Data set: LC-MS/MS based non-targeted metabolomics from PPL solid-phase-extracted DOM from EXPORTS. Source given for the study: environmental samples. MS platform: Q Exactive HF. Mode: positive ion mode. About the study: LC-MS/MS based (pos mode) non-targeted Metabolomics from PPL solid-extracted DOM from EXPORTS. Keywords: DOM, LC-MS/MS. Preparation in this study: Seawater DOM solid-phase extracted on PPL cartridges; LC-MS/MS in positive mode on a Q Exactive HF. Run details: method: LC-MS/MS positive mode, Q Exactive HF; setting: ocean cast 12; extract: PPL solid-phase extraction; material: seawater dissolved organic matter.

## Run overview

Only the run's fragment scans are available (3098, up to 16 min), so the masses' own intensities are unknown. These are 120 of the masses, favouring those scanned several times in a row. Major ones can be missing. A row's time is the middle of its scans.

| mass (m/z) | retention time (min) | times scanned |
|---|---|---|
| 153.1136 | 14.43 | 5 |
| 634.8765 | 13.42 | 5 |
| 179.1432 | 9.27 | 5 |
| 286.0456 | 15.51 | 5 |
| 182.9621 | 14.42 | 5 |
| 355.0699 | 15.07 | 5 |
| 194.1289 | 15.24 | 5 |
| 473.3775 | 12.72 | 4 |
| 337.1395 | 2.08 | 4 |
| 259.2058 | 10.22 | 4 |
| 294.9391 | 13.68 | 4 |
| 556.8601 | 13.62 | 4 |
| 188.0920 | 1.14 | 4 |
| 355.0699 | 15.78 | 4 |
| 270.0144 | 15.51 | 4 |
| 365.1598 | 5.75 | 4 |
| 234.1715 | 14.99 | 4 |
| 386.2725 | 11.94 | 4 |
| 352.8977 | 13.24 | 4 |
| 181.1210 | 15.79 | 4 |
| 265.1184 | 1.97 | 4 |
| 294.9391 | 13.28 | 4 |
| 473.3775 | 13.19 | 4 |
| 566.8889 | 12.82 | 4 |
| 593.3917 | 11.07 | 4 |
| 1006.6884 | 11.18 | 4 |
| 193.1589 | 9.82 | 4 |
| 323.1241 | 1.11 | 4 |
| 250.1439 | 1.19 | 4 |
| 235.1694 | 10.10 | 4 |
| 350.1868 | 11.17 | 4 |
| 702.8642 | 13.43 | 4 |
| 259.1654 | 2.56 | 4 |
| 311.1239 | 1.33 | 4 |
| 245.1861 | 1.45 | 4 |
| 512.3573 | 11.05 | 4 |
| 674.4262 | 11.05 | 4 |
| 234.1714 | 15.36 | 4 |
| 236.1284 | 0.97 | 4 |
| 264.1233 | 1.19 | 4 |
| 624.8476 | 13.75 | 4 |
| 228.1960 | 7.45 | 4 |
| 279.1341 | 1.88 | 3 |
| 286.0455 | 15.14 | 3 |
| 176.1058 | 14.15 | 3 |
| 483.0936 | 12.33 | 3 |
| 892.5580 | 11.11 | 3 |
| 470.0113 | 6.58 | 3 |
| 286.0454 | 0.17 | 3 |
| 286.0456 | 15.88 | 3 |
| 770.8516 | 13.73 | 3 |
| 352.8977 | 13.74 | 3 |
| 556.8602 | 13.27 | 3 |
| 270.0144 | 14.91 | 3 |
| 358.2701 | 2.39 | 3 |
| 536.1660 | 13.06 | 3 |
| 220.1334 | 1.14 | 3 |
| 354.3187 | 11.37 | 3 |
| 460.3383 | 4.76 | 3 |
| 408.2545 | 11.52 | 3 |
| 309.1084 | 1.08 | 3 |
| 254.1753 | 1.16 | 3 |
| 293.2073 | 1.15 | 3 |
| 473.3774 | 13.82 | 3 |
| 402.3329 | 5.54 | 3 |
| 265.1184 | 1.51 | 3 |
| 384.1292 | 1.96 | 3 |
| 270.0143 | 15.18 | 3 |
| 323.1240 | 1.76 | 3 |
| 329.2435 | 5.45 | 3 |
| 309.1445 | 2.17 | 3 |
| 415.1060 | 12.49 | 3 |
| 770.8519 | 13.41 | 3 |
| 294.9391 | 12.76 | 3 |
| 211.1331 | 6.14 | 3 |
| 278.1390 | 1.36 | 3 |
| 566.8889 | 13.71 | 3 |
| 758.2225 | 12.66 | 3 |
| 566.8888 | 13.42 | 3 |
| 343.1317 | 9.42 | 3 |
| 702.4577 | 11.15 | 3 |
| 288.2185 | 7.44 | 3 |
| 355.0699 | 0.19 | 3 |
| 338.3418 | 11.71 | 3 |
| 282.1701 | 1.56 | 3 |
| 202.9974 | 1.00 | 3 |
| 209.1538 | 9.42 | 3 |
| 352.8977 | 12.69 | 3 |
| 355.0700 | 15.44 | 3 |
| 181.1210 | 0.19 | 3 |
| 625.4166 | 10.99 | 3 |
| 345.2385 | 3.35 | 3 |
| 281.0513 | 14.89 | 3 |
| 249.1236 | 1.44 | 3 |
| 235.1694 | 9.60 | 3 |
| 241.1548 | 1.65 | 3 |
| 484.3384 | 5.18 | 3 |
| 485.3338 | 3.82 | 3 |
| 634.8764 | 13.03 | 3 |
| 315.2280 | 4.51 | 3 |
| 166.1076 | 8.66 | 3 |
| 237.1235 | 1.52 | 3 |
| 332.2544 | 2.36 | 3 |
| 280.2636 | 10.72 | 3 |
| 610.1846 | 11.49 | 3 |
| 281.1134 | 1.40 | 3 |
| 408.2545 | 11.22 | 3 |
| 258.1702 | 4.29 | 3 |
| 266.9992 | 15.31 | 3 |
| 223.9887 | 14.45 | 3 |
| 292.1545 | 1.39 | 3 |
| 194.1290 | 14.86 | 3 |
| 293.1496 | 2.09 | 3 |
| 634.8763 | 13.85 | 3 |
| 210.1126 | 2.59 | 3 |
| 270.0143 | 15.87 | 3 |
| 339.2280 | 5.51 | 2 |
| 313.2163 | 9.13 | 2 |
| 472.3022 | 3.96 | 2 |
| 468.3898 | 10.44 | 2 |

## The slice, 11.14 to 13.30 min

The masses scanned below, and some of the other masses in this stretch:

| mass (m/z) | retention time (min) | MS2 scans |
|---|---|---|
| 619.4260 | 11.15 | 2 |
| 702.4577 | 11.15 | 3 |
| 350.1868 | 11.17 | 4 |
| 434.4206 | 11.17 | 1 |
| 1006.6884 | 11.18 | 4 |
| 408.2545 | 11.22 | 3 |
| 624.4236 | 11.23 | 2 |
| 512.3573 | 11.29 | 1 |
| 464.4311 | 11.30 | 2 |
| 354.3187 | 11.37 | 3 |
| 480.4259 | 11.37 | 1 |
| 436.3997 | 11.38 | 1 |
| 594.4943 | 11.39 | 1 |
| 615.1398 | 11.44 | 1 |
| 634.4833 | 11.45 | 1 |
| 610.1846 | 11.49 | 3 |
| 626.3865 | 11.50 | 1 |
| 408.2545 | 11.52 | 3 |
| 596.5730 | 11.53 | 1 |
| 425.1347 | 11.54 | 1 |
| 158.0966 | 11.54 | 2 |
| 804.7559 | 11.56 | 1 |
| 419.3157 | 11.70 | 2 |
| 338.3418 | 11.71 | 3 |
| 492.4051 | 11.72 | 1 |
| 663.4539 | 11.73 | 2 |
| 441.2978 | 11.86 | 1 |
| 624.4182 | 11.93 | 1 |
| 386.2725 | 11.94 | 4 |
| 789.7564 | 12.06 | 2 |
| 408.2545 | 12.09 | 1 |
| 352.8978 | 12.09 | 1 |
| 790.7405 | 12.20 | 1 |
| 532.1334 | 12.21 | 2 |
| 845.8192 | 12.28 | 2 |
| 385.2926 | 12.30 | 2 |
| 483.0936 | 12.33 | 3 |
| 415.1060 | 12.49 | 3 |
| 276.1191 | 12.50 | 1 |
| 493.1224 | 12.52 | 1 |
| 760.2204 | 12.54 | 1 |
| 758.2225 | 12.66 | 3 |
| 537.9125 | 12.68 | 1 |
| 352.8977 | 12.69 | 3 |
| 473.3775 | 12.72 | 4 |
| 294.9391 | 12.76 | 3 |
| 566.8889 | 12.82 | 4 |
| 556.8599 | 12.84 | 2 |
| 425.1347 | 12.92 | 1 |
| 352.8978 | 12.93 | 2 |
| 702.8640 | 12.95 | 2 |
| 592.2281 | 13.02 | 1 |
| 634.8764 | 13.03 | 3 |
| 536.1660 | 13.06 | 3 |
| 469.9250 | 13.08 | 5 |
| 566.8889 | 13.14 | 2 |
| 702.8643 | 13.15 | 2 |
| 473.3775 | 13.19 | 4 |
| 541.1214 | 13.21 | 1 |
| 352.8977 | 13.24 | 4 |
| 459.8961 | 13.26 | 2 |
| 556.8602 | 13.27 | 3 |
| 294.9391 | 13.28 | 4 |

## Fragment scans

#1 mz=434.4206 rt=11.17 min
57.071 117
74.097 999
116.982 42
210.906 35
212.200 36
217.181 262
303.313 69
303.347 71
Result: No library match. No formula scored well. Small ions: 74.097 C4H12N+, 57.071 C4H9+.

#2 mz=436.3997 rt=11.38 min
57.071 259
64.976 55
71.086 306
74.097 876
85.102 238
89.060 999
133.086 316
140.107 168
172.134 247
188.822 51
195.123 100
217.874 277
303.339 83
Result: The ion is C24H54NO5+.
Annotated peaks:
57.071 C4H9+
71.086 C5H11+
85.102 C6H13+
172.134 C9H18NO2+
195.123 C8H19O5+

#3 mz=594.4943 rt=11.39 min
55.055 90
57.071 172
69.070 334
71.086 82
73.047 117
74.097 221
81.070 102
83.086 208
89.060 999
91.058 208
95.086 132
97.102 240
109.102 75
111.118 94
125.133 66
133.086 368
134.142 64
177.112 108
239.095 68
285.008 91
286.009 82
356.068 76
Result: The ion is C32H68NO8+.
Annotated peaks:
55.055 C4H7+
57.071 C4H9+
69.070 C5H9+
71.086 C5H11+
81.070 C6H9+
83.086 C6H11+
95.086 C7H11+
97.102 C7H13+
109.102 C8H13+
111.118 C8H15+
125.133 C9H17+

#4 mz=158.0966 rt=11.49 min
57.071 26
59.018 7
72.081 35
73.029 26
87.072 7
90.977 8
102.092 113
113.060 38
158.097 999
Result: The ion is C11H12N+. Possibly formed in the source.

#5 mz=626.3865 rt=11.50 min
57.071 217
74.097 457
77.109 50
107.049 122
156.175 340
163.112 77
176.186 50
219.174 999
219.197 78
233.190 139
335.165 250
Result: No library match. No formula scored well. Small ions: 107.049 C7H7O+, 74.097 C4H12N+.

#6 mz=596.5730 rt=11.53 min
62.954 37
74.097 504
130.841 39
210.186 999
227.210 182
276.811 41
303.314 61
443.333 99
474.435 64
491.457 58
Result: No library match. Tentative formulas, best first: C36H74N3O3+ 0.12. Small ions: 74.097 C4H12N+.

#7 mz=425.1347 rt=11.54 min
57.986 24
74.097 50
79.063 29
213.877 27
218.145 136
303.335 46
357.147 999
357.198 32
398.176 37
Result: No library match. Tentative formulas, best first: C22H21N2O7+ 0.33.

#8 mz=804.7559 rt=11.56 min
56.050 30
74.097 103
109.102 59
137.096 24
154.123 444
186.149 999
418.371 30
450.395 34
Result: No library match. No formula scored well. Small ions: 154.123 C9H16NO+, 109.102 C8H13+, 74.097 C4H12N+.

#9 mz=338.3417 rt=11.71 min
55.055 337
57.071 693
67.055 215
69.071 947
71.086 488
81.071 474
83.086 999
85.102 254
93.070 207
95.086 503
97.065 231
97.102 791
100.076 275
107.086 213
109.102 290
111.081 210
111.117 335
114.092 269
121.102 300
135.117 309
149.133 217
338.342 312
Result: Likely formula C22H43NO ([M+H]+, ion C22H44NO+).
Annotated peaks:
55.055 C4H7+
57.071 C4H9+
67.055 C5H7+
69.071 C5H9+
71.086 C5H11+
81.071 C6H9+
83.086 C6H11+
85.102 C6H13+
93.070 C7H9+
95.086 C7H11+
97.065 C6H9O+
97.102 C7H13+
100.076 C5H10NO+
107.086 C8H11+
109.102 C8H13+
111.081 C7H11O+
111.117 C8H15+
114.092 C6H12NO+
121.102 C9H13+
135.117 C10H15+
149.133 C11H17+
338.342 precursor

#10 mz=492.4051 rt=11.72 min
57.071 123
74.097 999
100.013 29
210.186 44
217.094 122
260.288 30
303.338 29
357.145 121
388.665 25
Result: Ion formula probably C30H54NO4+. A better scan would help confirm this.
Annotated peaks:
57.071 C4H9+
210.186 C13H24NO+

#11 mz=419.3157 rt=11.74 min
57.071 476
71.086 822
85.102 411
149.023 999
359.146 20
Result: Likely formula C26H42O4 ([M+H]+, ion C26H43O4+).
Annotated peaks:
57.071 C4H9+
71.086 C5H11+
85.102 C6H13+
149.023 C8H5O3+

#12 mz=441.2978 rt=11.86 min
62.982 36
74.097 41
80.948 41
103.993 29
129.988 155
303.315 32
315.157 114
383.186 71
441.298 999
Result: The ion is C26H42NaO4+.

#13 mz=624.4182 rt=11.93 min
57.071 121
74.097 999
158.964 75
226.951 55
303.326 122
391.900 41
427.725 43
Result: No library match. No formula scored well. Small ions: 74.097 C4H12N+, 57.071 C4H9+.

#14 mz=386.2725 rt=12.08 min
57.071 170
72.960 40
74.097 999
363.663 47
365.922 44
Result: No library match. Tentative formulas, best first: C21H40NO3S+ 0.49. Small ions: 74.097 C4H12N+.

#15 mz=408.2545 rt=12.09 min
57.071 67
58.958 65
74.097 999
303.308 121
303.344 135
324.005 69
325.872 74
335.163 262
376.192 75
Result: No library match. Tentative formulas, best first: C26H34NO3+ 0.14. Small ions: 74.097 C4H12N+, 57.071 C4H9+.

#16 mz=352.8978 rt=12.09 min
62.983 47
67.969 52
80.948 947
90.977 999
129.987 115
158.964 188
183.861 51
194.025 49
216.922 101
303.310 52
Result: Reads as inorganic or metal-containing ion.

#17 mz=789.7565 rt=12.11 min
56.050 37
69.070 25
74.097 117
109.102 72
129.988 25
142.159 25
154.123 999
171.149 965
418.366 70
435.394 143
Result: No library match. No formula scored well. Small ions: 171.149 C9H19N2O+, 154.123 C9H16NO+, 109.102 C8H13+, 74.097 C4H12N+.

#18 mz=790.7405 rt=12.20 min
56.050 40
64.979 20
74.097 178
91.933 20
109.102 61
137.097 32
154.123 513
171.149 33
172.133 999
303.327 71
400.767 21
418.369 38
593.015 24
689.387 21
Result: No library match. No formula scored well. Small ions: 172.133 C9H18NO2+, 154.123 C9H16NO+, 109.102 C8H13+, 74.097 C4H12N+.

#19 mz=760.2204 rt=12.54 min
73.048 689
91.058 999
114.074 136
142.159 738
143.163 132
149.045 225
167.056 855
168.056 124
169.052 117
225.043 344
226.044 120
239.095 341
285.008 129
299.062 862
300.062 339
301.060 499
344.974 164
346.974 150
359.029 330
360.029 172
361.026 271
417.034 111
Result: Reads as siloxane background ion.

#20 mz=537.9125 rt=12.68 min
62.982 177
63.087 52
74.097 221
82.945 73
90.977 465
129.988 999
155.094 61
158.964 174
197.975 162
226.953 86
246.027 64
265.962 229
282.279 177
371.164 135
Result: Reads as inorganic or metal-containing ion.

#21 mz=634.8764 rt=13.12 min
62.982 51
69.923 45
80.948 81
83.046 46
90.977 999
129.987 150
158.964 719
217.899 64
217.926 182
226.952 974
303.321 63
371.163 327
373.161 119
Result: Reads as salt cluster ion.

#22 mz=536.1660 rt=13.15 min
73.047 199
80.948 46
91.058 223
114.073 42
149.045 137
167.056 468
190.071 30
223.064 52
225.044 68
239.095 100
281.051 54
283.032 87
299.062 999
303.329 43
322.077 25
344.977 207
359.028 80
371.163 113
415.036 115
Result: Reads as siloxane background ion.

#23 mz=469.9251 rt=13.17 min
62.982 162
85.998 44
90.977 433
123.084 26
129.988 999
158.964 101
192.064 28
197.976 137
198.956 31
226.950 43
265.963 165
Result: Reads as inorganic or metal-containing ion.

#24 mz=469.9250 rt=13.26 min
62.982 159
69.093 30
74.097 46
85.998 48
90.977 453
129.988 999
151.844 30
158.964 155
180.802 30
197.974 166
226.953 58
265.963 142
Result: Reads as inorganic or metal-containing ion.

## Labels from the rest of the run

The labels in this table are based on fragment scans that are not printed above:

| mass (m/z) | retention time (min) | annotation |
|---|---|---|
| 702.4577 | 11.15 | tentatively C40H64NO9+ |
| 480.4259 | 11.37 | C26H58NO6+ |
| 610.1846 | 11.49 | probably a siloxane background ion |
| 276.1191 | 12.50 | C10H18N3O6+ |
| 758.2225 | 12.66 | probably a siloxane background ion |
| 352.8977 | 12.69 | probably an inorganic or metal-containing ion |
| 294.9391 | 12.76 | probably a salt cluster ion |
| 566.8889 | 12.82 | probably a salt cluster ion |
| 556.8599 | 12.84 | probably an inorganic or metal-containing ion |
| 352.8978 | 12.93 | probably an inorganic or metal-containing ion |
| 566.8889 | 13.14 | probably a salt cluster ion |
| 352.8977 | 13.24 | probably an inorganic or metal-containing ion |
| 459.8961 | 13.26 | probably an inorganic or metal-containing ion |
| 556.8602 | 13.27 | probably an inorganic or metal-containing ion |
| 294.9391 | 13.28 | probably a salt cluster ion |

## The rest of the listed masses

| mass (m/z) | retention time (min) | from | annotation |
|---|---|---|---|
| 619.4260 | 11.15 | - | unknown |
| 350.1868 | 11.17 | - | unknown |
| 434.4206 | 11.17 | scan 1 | unknown |
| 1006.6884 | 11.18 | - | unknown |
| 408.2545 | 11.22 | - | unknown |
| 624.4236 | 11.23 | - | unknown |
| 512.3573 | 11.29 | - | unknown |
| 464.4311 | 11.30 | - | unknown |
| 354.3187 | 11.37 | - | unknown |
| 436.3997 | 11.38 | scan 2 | C24H54NO5+ |
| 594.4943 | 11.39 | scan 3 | C32H68NO8+ |
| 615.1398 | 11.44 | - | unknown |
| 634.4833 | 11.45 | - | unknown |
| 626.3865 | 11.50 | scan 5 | unknown |
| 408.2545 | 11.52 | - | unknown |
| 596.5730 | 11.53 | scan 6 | unknown |
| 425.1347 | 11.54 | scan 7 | unknown |
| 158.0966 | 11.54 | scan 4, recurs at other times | probably C11H12N+ (perhaps background, or a peak's tail) |
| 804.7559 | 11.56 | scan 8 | unknown |
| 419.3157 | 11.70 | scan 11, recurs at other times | probably C26H42O4 [M+H]+ (perhaps background, or a peak's tail) |
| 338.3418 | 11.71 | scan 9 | probably C22H43NO [M+H]+ |
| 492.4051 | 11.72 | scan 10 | tentatively C30H54NO4+ |
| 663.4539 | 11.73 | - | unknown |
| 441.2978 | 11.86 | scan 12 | probably C26H42NaO4+ |
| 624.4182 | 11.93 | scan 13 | unknown |
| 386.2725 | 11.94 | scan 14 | unknown |
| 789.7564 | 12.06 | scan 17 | unknown |
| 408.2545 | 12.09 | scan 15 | unknown |
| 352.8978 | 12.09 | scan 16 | probably an inorganic or metal-containing ion |
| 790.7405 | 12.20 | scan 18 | unknown |
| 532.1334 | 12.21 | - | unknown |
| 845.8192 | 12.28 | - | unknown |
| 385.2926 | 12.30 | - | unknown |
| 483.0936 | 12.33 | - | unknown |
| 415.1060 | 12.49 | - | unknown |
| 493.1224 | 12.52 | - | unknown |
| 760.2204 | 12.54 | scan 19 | probably a siloxane background ion |
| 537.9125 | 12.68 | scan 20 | probably an inorganic or metal-containing ion |
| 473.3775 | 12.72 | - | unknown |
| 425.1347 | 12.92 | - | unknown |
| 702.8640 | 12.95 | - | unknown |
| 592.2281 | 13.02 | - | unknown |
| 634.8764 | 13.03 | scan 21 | probably a salt cluster ion |
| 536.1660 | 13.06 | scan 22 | probably a siloxane background ion |
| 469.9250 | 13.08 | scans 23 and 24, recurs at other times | probably an inorganic or metal-containing ion (perhaps background, or a peak's tail) |
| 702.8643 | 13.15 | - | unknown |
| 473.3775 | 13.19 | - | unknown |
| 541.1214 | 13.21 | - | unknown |